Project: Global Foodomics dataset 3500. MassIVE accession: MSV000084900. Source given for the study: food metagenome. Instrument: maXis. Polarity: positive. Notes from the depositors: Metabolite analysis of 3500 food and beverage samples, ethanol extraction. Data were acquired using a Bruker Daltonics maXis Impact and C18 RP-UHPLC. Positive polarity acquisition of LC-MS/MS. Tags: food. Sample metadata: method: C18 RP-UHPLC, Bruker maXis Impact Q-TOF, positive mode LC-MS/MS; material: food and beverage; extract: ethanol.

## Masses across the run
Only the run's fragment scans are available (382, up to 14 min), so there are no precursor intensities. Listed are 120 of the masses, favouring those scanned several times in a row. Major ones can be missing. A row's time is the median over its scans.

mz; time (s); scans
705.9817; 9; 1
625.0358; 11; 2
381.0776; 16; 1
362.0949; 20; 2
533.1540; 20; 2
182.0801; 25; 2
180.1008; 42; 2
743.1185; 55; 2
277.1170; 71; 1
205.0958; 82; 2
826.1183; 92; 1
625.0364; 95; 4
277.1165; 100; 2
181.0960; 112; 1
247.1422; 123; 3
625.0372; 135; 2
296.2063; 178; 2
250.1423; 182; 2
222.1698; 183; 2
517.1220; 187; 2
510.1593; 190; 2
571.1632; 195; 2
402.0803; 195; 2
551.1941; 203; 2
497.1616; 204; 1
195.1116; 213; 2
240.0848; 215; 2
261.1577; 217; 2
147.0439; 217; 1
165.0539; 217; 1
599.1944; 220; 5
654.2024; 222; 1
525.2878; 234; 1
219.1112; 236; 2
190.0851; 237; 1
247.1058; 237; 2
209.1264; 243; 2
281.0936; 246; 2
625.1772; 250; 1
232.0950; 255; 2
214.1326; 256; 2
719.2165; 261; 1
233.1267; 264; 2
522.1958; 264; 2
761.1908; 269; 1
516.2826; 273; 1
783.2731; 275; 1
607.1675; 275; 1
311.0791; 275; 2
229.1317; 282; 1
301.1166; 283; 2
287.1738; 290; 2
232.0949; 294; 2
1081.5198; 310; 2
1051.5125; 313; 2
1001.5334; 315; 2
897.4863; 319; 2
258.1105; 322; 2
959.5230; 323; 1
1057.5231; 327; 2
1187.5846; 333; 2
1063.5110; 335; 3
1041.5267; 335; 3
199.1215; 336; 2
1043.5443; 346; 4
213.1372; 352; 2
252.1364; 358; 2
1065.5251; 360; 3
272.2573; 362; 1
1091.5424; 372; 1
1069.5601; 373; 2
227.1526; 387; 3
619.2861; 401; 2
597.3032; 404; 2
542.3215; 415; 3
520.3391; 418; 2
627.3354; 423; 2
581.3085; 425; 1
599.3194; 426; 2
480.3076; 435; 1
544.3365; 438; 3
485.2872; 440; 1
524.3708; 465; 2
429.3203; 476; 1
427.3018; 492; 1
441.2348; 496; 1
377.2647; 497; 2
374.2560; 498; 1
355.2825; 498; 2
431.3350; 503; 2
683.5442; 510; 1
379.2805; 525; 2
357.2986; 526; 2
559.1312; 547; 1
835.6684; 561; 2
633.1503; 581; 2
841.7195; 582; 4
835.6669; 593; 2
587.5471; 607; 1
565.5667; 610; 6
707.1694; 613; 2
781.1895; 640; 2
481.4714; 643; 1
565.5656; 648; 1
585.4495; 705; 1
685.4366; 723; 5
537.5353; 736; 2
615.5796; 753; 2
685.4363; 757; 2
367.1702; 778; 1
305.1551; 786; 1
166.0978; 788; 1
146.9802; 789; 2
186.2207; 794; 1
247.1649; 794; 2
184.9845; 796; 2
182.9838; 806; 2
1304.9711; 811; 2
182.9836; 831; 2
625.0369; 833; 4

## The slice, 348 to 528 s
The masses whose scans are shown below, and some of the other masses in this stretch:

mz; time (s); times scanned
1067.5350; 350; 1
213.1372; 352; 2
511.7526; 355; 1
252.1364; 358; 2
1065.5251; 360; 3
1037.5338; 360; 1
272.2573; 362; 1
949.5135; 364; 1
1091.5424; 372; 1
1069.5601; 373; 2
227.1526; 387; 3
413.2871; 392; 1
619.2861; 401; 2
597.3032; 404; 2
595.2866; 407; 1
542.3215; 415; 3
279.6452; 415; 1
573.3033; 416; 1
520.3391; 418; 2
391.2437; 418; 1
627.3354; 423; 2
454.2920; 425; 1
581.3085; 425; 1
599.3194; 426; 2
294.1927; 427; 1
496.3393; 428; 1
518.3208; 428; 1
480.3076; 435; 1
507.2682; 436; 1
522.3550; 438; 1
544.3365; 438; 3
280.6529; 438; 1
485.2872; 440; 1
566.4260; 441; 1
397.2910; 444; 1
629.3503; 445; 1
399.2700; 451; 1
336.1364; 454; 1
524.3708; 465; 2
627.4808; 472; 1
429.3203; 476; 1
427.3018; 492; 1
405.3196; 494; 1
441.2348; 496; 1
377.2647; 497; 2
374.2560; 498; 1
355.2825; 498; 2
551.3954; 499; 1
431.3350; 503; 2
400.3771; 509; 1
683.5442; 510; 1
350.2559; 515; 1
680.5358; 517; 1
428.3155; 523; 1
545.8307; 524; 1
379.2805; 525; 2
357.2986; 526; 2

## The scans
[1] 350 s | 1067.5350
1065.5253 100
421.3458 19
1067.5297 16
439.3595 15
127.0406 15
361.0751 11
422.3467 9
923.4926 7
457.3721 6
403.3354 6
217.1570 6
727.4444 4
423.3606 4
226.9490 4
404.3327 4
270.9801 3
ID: Ion formula probably C52H82NaO21+. The selected precursor is its M+2 isotope peak.

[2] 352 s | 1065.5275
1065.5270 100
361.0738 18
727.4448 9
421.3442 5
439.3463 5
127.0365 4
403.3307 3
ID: Likely formula C52H82O21 ([M+Na]+, ion C52H82NaO21+).
Assigned peaks:
  m/z 127.0365 C4H8NaO3+
  m/z 439.3463 C26H47O5+
  m/z 1065.5270 C52H82NaO21+ (precursor)

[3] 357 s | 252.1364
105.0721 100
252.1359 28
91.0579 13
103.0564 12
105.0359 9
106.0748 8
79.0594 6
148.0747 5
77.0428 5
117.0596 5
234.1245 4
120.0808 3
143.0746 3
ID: The ion is C17H18NO+. Some main peaks are unassigned, so the spectrum may be mixed.

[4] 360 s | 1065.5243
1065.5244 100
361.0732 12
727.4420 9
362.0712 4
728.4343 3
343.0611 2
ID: Likely formula C52H82O21 ([M+Na]+, ion C52H82NaO21+).

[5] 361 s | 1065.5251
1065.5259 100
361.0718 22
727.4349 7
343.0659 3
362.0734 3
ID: Tentatively Aesculioside IIc, CC=C(C)C(=O)OC1C(O)C2(CO)C(O)CC3(C)C(=CCC4C5(C)CCC(OC6OC(C(=O)O)C(O)C(OC7OC(CO)C(O)C7O)C6OC6OC(CO)C(O)C(O)C6O)C(C)(C)C5CCC43C)C2CC1(C)C or a related isomer (C52H82O21, [M+Na]+).

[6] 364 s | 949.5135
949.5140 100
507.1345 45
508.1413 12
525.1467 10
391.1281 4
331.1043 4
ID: Likely CC1OC(OC2C(OC3C(OC4CCC5(C)C(CCC6(C)C5CC=C5C7CC(C)(C)CC(O)C7(C)CCC56C)C4(C)C)OC(C(=O)O)C(O)C3O)OC(CO)C(O)C2O)C(O)C(O)C1O or a close isomer (C48H78O17, [M+Na]+). Class: Organooxygen compounds.
Assigned peaks:
  m/z 331.1043 C14H19O9+
  m/z 949.5140 C48H78NaO17+ (precursor)

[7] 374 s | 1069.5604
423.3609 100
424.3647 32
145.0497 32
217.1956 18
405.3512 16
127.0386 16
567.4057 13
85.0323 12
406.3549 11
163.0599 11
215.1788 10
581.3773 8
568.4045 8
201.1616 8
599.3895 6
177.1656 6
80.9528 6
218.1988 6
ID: Tentatively Soyasaponin bg, CC1=C(O)C(=O)CC(OC2CC(C)(C)CC3C4=CCC5C6(C)CCC(OC7OC(C(=O)O)C(O)C(O)C7OC7OC(CO)C(O)C(O)C7OC7OC(C)C(O)C(O)C7O)C(C)(CO)C6CCC5(C)C4(C)CCC23C)O1 or a related isomer (C54H84O21, [M+H]+).
Assigned peaks:
  m/z 127.0386 C6H7O3+
  m/z 145.0497 C6H9O4+
  m/z 163.0599 C6H11O5+
  m/z 177.1656 C13H21+
  m/z 215.1788 C16H23+
  m/z 217.1956 C16H25+
  m/z 405.3512 C30H45+
  m/z 423.3609 C30H47O+
  m/z 599.3895 C36H55O7+

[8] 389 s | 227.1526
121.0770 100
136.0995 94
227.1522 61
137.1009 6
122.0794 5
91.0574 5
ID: Likely formula C15H18N2 ([M+H]+, ion C15H19N2+).
Candidates for C15H18N2 [M+H]+, with the chance of each:
  4-N-benzyl-4-N-ethylbenzene-1,4-diamine, CCN(Cc1ccccc1)c1ccc(N)cc1 (0.15)
  1-N-benzyl-4-N,4-N-dimethylbenzene-1,4-diamine, CN(C)c1ccc(NCc2ccccc2)cc1 (0.04)
  other (0.81)
Assigned peaks:
  m/z 121.0770 C7H9N2+
  m/z 227.1522 C15H19N2+ (precursor)

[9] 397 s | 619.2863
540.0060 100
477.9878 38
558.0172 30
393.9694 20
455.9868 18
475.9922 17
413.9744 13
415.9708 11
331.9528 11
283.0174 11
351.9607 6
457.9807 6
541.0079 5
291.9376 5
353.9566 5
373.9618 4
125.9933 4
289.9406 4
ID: Ion formula probably C27H49NaO12P+. A better scan would help confirm this. Some main peaks are unassigned, so the spectrum may be mixed.

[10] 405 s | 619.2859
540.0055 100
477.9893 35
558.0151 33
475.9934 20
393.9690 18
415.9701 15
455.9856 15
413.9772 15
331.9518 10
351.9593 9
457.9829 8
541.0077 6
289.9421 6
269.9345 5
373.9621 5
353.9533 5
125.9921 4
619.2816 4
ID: Ion formula probably C27H49NaO12P+. A better scan would help confirm this. Some main peaks are unassigned, so the spectrum may be mixed.

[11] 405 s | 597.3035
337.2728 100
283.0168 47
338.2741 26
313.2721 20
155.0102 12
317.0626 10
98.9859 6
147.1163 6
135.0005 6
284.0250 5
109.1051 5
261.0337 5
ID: A weak lead: LPI 18:2, C27H49O12P, [M+H]+.
Assigned peaks:
  m/z 98.9859 H4O4P+
  m/z 147.1163 C11H15+
  m/z 155.0102 C3H8O5P+
  m/z 283.0168 C15H8O4P+
  m/z 313.2721 C19H37O3+
  m/z 337.2728 C21H37O3+

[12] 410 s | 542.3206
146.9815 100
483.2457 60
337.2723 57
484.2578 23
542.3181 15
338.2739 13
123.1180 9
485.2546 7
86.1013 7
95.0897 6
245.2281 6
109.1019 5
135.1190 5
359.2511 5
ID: Likely formula C26H50NO7P ([M+Na]+, ion C26H50NNaO7P+). Class: Glycerophospholipids.
Assigned peaks:
  m/z 109.1019 C8H13+
  m/z 123.1180 C9H15+
  m/z 146.9815 C2H5NaO4P+
  m/z 245.2281 C18H29+
  m/z 483.2457 C23H41NaO7P+
  m/z 542.3181 C26H50NNaO7P+ (precursor)

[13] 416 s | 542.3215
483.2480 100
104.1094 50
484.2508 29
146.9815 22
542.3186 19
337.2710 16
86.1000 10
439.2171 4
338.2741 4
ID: Likely formula C26H50NO7P ([M+Na]+, ion C26H50NNaO7P+). Class: Glycerophospholipids.
Assigned peaks:
  m/z 146.9815 C2H5NaO4P+
  m/z 483.2480 C23H41NaO7P+
  m/z 542.3186 C26H50NNaO7P+ (precursor)

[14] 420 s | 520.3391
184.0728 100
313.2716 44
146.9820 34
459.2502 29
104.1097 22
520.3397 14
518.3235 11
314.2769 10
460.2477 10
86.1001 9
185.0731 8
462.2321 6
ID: Comes out with scan 12, and together they fit one molecule, C26H50NO7P, as [M+Na]+ there and [M+H]+ here. A weak lead: LPC 18:2, C26H50NO7P, [M+H]+.
Assigned peaks:
  m/z 184.0728 C5H15NO4P+
  m/z 313.2716 C19H37O3+
  m/z 520.3397 C26H51NO7P+ (precursor)

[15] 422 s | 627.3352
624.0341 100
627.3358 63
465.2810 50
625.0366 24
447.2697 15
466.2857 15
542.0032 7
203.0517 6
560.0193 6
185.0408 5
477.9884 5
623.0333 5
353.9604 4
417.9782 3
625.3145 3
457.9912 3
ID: Likely formula C30H52O12 ([M+Na]+, ion C30H52NaO12+).

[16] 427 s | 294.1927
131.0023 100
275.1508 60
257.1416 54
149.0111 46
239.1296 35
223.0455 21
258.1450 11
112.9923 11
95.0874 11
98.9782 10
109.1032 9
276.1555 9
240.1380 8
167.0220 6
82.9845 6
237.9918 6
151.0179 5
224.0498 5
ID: Low-mass fragments fit 109.1032 C8H13+, 95.0874 C7H11+. Formula: undetermined. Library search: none.

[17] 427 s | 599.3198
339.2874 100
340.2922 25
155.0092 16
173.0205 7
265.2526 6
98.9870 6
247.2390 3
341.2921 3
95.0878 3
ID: Likely formula C27H51O12P ([M+H]+, ion C27H52O12P+). Class: Glycerophospholipids.
Assigned peaks:
  m/z 155.0092 C3H8O5P+
  m/z 173.0205 C3H10O6P+
  m/z 265.2526 C18H33O+
  m/z 339.2874 C21H39O3+

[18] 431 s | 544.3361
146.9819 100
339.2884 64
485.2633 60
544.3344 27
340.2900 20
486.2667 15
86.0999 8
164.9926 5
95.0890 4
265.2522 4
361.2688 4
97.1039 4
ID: Likely formula C26H52NO7P ([M+Na]+, ion C26H52NNaO7P+). Class: Glycerophospholipids.
Assigned peaks:
  m/z 146.9819 C2H5NaO4P+
  m/z 164.9926 C2H7NaO5P+
  m/z 485.2633 C23H43NaO7P+
  m/z 544.3344 C26H52NNaO7P+ (precursor)

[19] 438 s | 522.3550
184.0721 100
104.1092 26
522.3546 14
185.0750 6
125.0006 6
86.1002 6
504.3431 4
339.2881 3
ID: Comes out with scan 18, and together they fit one molecule, C26H52NO7P, as [M+Na]+ there and [M+H]+ here. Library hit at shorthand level: LPC 18:1 | C26H52NO7P | [M+H]+. Class: lysophosphatidylcholine.
Assigned peaks:
  m/z 125.0006 C2H6O4P+
  m/z 184.0721 C5H15NO4P+
  m/z 339.2881 C21H39O3+
  m/z 504.3431 C26H51NO6P+
  m/z 522.3546 C26H53NO7P+ (precursor)

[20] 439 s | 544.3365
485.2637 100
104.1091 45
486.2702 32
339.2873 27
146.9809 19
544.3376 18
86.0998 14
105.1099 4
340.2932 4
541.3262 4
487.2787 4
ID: Appears at about the same time as scan 19, and together they fit one molecule, C26H52NO7P, as [M+H]+ there and [M+Na]+ here. That would make the ion C26H52NNaO7P+.
Assigned peaks:
  m/z 146.9809 C2H5NaO4P+
  m/z 485.2637 C23H43NaO7P+
  m/z 544.3376 C26H52NNaO7P+ (precursor)

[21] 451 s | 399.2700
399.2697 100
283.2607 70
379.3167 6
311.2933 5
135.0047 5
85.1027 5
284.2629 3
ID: Low-mass fragments fit 85.1027 C6H13+. Ranked ion formulas (unconfirmed): C22H39O6+ 0.19; C20H40NaO6+ 0.13. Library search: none.

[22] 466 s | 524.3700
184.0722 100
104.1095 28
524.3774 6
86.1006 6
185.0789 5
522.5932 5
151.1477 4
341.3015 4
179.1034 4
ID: Lipid LPC 18:0 (C26H54NO7P, [M+H]+), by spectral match. (lysophosphatidylcholine).
Assigned peaks:
  m/z 184.0722 C5H15NO4P+
  m/z 185.0789 C9H13O4+
  m/z 341.3015 C21H41O3+
  m/z 524.3774 C26H55NO7P+ (precursor)

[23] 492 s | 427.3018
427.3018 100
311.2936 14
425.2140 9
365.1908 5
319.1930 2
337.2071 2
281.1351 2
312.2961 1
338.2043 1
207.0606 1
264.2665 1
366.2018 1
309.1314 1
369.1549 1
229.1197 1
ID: The ion is C22H44NaO6+. This ion alone may not settle the call.

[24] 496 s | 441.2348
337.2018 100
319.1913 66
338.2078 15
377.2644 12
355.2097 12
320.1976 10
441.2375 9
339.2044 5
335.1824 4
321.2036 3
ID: Ranked ion formulas (unconfirmed): C21H39NaO6P+ 0.28. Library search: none.

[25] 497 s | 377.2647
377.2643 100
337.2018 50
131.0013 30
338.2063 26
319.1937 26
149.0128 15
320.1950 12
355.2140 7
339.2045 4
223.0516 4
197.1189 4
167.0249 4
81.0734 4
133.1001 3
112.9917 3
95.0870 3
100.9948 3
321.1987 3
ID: The ion is C21H38NaO4+. This ion alone may not settle the call. Some main peaks are unassigned, so the spectrum may be mixed.

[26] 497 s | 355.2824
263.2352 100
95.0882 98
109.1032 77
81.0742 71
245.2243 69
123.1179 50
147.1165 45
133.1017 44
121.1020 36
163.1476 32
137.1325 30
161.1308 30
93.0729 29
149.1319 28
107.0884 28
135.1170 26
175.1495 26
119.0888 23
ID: Likely formula C21H38O4 ([M+H]+, ion C21H39O4+).
Assigned peaks:
  m/z 109.1032 C8H13+
  m/z 121.1020 C9H13+
  m/z 123.1179 C9H15+
  m/z 133.1017 C10H13+
  m/z 135.1170 C10H15+
  m/z 137.1325 C10H17+
  m/z 147.1165 C11H15+
  m/z 149.1319 C11H17+
  m/z 161.1308 C12H17+
  m/z 163.1476 C12H19+
  m/z 175.1495 C13H19+
  m/z 245.2243 C18H29+
  m/z 263.2352 C18H31O+

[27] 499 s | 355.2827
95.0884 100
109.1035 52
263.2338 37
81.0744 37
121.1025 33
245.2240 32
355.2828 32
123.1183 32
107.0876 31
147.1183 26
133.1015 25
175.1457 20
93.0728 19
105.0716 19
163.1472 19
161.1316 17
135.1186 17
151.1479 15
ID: The ion is C21H39O4+. Some main peaks are unassigned, so the spectrum may be mixed.

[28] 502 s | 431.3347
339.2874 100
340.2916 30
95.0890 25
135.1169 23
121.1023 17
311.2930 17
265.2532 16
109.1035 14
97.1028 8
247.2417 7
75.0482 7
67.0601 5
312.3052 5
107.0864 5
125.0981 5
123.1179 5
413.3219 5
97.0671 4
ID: Likely formula C24H46O6 ([M+H]+, ion C24H47O6+). Class: Glycerolipids.
Candidates for C24H46O6 [M+H]+, with the chance of each:
  Diglyceryl monooleate, CCCCCCCCC=CCCCCCCCC(=O)OCC(O)COCC(O)CO (0.18)
  [2-(2,3-dihydroxypropoxy)-3-hydroxypropyl] octadec-9-enoate, CCCCCCCCC=CCCCCCCCC(=O)OCC(CO)OCC(O)CO (0.15)
  CCCCCCCCC=CCCCCCCCC(=O)OC(CO)COCC(O)CO (0.10)
  other (0.57)
Assigned peaks:
  m/z 97.1028 C7H13+
  m/z 107.0864 C8H11+
  m/z 121.1023 C9H13+
  m/z 123.1179 C9H15+
  m/z 125.0981 C8H13O+
  m/z 135.1169 C10H15+
  m/z 265.2532 C18H33O+
  m/z 311.2930 C20H39O2+
  m/z 339.2874 C21H39O3+
  m/z 413.3219 C24H45O5+

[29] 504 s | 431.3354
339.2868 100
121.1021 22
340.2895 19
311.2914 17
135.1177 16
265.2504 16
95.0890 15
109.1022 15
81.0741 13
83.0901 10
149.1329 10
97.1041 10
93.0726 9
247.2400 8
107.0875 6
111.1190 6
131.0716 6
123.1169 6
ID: Likely formula C24H46O6 ([M+H]+, ion C24H47O6+). Class: Glycerolipids.
Candidates for C24H46O6 [M+H]+, with the chance of each:
  Diglyceryl monooleate, CCCCCCCCC=CCCCCCCCC(=O)OCC(O)COCC(O)CO (0.18)
  [2-(2,3-dihydroxypropoxy)-3-hydroxypropyl] octadec-9-enoate, CCCCCCCCC=CCCCCCCCC(=O)OCC(CO)OCC(O)CO (0.15)
  CCCCCCCCC=CCCCCCCCC(=O)OC(CO)COCC(O)CO (0.10)
  other (0.57)
Assigned peaks:
  m/z 107.0875 C8H11+
  m/z 109.1022 C8H13+
  m/z 121.1021 C9H13+
  m/z 123.1169 C9H15+
  m/z 131.0716 C6H11O3+
  m/z 135.1177 C10H15+
  m/z 149.1329 C11H17+
  m/z 265.2504 C18H33O+
  m/z 311.2914 C20H39O2+
  m/z 339.2868 C21H39O3+

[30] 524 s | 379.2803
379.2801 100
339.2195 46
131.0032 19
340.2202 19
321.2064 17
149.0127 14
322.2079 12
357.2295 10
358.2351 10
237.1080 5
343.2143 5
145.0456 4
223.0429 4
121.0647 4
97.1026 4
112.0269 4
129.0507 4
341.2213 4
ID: The ion is C21H40NaO4+. This ion alone may not settle the call. Some main peaks are unassigned, so the spectrum may be mixed.

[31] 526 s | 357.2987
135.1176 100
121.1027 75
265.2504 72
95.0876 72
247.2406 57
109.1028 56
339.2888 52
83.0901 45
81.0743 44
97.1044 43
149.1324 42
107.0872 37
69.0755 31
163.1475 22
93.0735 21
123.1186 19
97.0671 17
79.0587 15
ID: MG 18:1, C21H40O4, [M+H]+ (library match). Belongs to monoacylglycerol.
Assigned peaks:
  m/z 107.0872 C8H11+
  m/z 109.1028 C8H13+
  m/z 121.1027 C9H13+
  m/z 123.1186 C9H15+
  m/z 135.1176 C10H15+
  m/z 149.1324 C11H17+
  m/z 163.1475 C12H19+
  m/z 247.2406 C18H31+
  m/z 265.2504 C18H33O+
  m/z 339.2888 C21H39O3+

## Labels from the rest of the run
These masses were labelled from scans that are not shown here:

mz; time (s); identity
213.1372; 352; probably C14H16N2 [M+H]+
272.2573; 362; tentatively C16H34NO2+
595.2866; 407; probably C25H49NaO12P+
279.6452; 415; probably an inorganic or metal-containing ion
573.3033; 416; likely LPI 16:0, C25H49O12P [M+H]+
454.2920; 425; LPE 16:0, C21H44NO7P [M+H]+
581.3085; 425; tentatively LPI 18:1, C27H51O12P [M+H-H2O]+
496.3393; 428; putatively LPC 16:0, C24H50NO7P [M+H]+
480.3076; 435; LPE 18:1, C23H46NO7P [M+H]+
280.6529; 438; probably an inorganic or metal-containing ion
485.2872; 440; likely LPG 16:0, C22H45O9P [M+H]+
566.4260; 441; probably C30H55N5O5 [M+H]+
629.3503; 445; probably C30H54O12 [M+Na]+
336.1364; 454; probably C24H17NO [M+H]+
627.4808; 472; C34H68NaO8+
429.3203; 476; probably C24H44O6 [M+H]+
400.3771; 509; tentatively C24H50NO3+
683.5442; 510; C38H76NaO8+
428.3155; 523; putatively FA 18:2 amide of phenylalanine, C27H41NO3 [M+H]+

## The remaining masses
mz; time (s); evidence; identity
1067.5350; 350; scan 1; perhaps an isotope peak of C52H82NaO21+
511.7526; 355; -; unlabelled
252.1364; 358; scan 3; probably C17H18NO+ (the spectrum may be mixed)
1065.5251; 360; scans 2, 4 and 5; tentatively Aesculioside IIc or an isomer, C52H82O21 [M+Na]+
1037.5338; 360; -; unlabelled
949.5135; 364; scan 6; likely CC1OC(OC2C(OC3C(OC4CCC5(C)C(CCC6(C)C5CC=C5C7CC(C)(C)CC(O)C7(C)CCC56C)C4(C)C)OC(C(=O)O)C(O)C3O)OC(CO)C(O)C2O)C(O)C(O)C1O or an isomer, C48H78O17 [M+Na]+
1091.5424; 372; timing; probably [M+Na]+ of the molecule that gives 1069.5601 (tentatively Soyasaponin bg or an isomer)
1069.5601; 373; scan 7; tentatively Soyasaponin bg or an isomer, C54H84O21 [M+H]+
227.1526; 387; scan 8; probably C15H18N2 [M+H]+
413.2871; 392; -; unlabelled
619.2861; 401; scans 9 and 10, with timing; probably [M+Na]+ of the molecule that gives 597.3032 (tentatively LPI 18:2)
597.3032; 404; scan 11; tentatively LPI 18:2, C27H49O12P [M+H]+
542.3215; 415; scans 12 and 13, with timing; probably [M+Na]+ of the molecule that gives 520.3391 (tentatively LPC 18:2)
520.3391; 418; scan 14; tentatively LPC 18:2, C26H50NO7P [M+H]+
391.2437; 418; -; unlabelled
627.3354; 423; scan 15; probably C30H52O12 [M+Na]+
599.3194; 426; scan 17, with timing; probably [M+H]+ of the molecule that gives 581.3085 (tentatively LPI 18:1)
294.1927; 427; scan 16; unlabelled
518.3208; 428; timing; probably [M+Na]+ of the molecule that gives 496.3393 (putatively LPC 16:0)
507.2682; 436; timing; probably [M+Na]+ of the molecule that gives 485.2872 (likely LPG 16:0)
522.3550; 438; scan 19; putatively LPC 18:1, C26H52NO7P [M+H]+
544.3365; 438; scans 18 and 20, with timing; probably [M+Na]+ of the molecule that gives 522.3550 (putatively LPC 18:1)
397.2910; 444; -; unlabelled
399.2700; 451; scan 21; unlabelled
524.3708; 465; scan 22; putatively LPC 18:0, C26H54NO7P [M+H]+
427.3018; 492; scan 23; probably C22H44NaO6+
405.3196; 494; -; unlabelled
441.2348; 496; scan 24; unlabelled
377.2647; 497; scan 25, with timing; probably [M+Na]+ of the molecule that gives 355.2825 (C21H38O4)
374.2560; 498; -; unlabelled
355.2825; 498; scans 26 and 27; probably C21H38O4 [M+H]+
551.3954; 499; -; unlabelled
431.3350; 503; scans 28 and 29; probably C24H46O6 [M+H]+
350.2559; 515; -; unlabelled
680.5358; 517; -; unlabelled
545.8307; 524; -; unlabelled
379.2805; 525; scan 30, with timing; probably [M+Na]+ of the molecule that gives 357.2986 (putatively MG 18:1)
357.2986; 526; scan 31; putatively MG 18:1, C21H40O4 [M+H]+

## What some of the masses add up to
- At 373 s, 2 masses probably come from one molecule, tentatively Soyasaponin bg or an isomer (C54H84O21): 1069.5601 [M+H]+ and 1091.5424 [M+Na]+.
- At 404 s, 2 masses probably come from one molecule, tentatively LPI 18:2 (C27H49O12P): 597.3032 [M+H]+ and 619.2861 [M+Na]+.
- At 418 s, 2 masses probably come from one molecule, tentatively LPC 18:2 (C26H50NO7P): 520.3391 [M+H]+ and 542.3215 [M+Na]+.
- At 425 s, 2 masses probably come from one molecule, tentatively LPI 18:1 (C27H51O12P): 581.3085 [M+H-H2O]+ and 599.3194 [M+H]+.
- At 428 s, 2 masses probably come from one molecule, putatively LPC 16:0 (C24H50NO7P): 496.3393 [M+H]+ and 518.3208 [M+Na]+.
- At 438 s, 2 masses probably come from one molecule, putatively LPC 18:1 (C26H52NO7P): 522.3550 [M+H]+ and 544.3365 [M+Na]+.
- At 440 s, 2 masses probably come from one molecule, likely LPG 16:0 (C22H45O9P): 485.2872 [M+H]+ and 507.2682 [M+Na]+.
- At 498 s, 2 masses probably come from one molecule, C21H38O4: 355.2825 [M+H]+ and 377.2647 [M+Na]+.
- At 526 s, 2 masses probably come from one molecule, putatively MG 18:1 (C21H40O4): 357.2986 [M+H]+ and 379.2805 [M+Na]+.